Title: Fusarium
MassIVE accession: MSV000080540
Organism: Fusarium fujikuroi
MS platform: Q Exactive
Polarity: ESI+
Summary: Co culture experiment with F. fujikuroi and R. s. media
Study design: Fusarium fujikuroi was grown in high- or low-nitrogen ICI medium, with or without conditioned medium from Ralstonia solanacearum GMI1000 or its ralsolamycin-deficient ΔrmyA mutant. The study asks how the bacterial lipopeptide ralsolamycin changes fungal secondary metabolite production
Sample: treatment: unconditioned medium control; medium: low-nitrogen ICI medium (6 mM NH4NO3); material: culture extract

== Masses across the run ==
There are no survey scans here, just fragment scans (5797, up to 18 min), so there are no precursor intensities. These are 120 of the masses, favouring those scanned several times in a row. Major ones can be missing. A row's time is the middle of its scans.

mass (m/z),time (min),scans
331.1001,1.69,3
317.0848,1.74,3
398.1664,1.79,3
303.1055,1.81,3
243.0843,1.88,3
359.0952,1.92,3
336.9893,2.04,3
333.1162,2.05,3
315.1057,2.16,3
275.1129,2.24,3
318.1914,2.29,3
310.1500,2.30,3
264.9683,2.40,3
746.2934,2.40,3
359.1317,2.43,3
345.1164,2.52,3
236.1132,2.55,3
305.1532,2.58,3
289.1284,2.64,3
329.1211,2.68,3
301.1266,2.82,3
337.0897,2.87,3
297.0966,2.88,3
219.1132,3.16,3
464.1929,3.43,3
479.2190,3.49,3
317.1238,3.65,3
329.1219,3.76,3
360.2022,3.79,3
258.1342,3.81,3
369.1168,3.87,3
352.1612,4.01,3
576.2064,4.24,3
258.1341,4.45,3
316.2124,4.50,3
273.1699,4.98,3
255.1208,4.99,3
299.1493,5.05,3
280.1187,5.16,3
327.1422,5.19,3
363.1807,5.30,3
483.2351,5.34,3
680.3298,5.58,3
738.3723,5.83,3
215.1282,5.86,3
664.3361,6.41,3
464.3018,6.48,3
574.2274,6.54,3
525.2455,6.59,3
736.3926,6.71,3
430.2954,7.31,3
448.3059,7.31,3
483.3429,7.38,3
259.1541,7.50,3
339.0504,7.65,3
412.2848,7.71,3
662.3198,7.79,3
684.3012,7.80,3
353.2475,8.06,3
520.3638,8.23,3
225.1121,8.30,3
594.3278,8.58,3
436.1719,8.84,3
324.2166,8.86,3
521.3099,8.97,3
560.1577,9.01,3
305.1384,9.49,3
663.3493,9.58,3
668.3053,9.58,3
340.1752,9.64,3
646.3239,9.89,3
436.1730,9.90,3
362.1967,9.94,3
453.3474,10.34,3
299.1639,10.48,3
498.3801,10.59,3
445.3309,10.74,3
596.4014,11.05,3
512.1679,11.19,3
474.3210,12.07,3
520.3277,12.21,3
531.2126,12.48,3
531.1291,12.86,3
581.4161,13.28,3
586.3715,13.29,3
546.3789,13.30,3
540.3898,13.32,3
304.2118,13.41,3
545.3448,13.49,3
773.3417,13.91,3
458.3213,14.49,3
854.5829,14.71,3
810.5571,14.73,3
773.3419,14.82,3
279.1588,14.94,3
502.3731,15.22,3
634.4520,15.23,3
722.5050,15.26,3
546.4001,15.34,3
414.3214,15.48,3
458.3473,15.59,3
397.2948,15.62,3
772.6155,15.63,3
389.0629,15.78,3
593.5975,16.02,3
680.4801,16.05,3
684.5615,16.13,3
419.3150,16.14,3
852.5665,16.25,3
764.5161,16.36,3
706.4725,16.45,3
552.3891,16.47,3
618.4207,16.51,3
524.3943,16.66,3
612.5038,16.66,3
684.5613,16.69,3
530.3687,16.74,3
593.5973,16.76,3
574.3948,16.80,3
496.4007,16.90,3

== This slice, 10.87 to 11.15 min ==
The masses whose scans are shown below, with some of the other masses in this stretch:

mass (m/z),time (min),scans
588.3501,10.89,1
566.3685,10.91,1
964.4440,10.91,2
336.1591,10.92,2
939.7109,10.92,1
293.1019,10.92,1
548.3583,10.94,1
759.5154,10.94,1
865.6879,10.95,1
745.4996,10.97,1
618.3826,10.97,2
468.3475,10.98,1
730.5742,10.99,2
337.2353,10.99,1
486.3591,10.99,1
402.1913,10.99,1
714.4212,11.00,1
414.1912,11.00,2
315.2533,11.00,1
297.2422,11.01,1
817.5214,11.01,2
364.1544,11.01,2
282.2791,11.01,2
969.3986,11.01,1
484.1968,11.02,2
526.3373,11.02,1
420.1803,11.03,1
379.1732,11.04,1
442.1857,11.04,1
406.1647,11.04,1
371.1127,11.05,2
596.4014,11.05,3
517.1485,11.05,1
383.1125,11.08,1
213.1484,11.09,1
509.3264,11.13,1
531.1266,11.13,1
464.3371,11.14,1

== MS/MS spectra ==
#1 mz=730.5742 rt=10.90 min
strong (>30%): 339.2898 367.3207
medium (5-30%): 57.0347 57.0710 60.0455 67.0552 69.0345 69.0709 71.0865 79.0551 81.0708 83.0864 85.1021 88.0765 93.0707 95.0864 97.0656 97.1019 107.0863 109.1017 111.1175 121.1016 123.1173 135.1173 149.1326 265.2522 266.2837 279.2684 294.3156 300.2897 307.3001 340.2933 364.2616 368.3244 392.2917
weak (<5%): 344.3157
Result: Ion formula C41H81NO7P+; adduct and structure open. (p = 1.00)

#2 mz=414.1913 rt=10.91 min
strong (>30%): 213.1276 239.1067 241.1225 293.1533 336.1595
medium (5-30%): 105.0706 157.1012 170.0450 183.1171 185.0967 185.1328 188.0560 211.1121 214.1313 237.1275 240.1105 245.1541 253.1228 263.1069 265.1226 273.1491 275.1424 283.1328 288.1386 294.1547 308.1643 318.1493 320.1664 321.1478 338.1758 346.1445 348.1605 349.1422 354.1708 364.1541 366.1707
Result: Losses from the precursor: C8H13NO5 to 211.1121. Likely formula C23H27NO6 ([M+H]+, ion C23H28NO6+). (p = 0.81)

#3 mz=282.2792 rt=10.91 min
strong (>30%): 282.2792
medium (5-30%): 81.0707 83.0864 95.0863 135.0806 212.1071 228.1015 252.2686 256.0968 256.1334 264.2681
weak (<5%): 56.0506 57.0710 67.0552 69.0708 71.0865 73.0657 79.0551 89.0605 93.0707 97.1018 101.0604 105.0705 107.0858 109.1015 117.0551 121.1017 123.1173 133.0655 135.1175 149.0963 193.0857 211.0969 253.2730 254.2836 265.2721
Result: Losses from the precursor: CH2O to 252.2686. Ion formula C18H36NO+; adduct and structure open. (p = 0.99)

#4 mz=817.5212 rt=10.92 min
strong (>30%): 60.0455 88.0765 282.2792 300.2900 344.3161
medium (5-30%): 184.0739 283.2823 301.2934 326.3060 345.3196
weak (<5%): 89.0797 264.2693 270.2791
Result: By mass alone: 88.0765 C4H10NO+, 60.0455 C2H6NO+. No formula scored well. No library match.

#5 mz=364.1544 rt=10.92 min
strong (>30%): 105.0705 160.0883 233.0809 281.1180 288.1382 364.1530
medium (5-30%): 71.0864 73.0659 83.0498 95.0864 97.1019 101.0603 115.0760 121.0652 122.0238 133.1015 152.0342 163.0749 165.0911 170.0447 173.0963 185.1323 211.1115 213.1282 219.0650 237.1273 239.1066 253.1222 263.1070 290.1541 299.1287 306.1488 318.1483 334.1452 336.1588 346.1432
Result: Best ion formula, uncertain: C22H22NO4+. (p = 0.79)

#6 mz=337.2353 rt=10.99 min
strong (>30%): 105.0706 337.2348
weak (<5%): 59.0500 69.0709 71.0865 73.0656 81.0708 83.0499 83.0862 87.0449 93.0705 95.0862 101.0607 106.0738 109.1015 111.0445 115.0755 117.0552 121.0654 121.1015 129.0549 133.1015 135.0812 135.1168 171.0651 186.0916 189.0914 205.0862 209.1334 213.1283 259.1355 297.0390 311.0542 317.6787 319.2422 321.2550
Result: Likely formula C18H34O4 ([M+Na]+, ion C18H34NaO4+). (p = 0.92)

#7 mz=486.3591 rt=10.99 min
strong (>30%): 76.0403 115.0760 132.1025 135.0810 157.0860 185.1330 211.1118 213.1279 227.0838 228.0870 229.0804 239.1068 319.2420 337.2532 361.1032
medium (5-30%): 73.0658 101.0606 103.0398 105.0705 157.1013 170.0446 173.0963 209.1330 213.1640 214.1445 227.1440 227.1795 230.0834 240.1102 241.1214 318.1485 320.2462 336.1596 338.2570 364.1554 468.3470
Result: Best ion formula, uncertain: C30H48NO4+. (p = 0.58)

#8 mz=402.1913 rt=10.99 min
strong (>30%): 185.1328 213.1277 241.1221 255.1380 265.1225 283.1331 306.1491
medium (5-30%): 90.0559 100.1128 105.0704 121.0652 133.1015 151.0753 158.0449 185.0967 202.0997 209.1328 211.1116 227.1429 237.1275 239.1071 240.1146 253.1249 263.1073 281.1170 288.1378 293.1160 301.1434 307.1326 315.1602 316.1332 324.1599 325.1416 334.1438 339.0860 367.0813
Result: Likely formula C22H27NO6 ([M+H]+, ion C22H28NO6+). (p = 0.88)

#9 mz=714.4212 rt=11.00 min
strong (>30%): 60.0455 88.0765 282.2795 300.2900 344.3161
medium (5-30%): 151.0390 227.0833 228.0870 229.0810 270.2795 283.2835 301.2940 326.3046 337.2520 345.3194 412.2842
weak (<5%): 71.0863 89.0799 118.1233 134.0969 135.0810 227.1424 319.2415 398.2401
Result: By mass alone: 88.0765 C4H10NO+, 60.0455 C2H6NO+. No formula scored well. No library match.

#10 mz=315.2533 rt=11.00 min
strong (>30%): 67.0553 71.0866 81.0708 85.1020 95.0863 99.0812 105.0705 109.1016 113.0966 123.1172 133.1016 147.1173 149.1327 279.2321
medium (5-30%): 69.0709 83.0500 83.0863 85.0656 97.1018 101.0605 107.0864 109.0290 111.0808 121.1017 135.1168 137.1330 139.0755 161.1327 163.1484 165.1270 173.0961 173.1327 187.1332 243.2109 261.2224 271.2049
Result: Appears at about the same time as scan 6, and together they fit one molecule, C18H34O4, as [M+Na]+ there and [M+H]+ here. The ion is then C18H35O4+.

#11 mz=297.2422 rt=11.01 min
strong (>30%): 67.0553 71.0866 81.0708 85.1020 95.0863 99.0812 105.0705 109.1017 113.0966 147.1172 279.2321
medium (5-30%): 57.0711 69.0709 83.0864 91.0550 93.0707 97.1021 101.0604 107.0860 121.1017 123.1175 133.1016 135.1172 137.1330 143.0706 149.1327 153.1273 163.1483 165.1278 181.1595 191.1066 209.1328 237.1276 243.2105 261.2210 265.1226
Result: Ion formula C18H33O3+; adduct and structure open. (p = 1.00)

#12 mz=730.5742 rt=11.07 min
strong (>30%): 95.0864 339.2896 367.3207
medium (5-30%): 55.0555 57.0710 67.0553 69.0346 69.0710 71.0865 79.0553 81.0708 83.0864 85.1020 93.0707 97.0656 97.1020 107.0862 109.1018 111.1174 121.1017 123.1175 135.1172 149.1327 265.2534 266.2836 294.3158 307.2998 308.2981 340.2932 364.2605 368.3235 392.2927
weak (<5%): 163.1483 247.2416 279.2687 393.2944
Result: Ion formula C41H81NO7P+; adduct and structure open. (p = 1.00) Likely class: Glycerophospholipids.

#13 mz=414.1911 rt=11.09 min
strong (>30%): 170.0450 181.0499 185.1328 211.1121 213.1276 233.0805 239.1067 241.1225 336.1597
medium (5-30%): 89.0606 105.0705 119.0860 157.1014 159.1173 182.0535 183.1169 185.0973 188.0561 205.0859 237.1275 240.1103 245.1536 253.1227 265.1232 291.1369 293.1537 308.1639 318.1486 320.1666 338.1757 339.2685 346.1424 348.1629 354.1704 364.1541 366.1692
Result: Likely formula C23H27NO6 ([M+H]+, ion C23H28NO6+). (p = 0.94)

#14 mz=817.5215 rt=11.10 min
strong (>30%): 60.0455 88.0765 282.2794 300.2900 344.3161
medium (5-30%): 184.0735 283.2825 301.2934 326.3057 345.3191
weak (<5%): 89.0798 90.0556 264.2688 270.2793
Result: By mass alone: 88.0765 C4H10NO+, 60.0455 C2H6NO+. No formula scored well. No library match.

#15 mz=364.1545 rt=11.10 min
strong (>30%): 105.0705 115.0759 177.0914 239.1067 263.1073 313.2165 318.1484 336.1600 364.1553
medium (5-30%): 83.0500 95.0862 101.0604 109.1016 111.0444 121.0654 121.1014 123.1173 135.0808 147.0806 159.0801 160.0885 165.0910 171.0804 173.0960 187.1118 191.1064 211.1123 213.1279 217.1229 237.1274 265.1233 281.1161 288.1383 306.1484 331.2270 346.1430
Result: Best ion formula, uncertain: C22H22NO4+. (p = 0.79)

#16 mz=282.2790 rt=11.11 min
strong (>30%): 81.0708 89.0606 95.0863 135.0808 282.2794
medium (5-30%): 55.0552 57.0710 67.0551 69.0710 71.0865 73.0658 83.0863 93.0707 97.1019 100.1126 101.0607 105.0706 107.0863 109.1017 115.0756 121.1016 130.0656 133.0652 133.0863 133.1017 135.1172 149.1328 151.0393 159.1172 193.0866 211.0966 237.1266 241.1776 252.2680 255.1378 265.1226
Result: Best ion formula, uncertain: C18H36NO+. (p = 0.87)

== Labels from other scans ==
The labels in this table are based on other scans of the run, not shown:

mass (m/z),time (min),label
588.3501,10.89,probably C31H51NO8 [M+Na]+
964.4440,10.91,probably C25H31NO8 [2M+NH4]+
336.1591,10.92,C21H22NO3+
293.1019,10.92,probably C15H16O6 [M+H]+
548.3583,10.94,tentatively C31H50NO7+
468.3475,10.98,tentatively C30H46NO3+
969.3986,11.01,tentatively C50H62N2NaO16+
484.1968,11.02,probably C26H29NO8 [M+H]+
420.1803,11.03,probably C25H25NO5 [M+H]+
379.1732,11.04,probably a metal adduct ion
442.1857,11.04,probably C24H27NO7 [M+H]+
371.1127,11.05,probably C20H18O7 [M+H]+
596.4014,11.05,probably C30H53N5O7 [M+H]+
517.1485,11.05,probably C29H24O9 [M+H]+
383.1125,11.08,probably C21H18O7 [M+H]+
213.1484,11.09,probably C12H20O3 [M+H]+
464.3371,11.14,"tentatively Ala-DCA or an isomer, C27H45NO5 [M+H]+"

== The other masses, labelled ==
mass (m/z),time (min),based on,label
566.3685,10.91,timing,probably [M+H]+ of the molecule that gives 588.3501 (C31H51NO8)
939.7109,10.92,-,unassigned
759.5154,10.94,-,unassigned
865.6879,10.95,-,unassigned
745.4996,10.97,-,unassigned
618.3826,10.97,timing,probably [M+Na]+ of the molecule that gives 596.4014 (C30H53N5O7)
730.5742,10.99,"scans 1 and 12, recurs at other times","C41H81NO7P+ (perhaps background, or a peak's tail)"
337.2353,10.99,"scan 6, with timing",probably [M+Na]+ of the molecule that gives 315.2533 (C18H34O4)
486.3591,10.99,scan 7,tentatively C30H48NO4+
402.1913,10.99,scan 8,probably C22H27NO6 [M+H]+
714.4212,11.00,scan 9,unassigned
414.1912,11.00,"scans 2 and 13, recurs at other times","probably C23H27NO6 [M+H]+ (perhaps background, or a peak's tail)"
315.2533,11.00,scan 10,probably C18H34O4 [M+H]+
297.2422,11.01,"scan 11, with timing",probably [M+H-H2O]+ of the molecule that gives 315.2533 (C18H34O4)
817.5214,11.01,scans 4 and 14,unassigned
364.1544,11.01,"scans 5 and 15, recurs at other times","tentatively C22H22NO4+ (perhaps background, or a peak's tail)"
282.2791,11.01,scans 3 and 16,C18H36NO+
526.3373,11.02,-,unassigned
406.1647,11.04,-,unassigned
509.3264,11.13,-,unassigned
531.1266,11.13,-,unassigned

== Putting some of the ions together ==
- At 10.89 min, 2 masses probably come from one molecule, C31H51NO8: 588.3501 [M+Na]+ and 566.3685 [M+H]+.
- At 11.00 min, 3 masses probably come from one molecule, C18H34O4: 315.2533 [M+H]+, 337.2353 [M+Na]+ and 297.2422 [M+H-H2O]+.
- At 11.05 min, 2 masses probably come from one molecule, C30H53N5O7: 596.4014 [M+H]+ and 618.3826 [M+Na]+.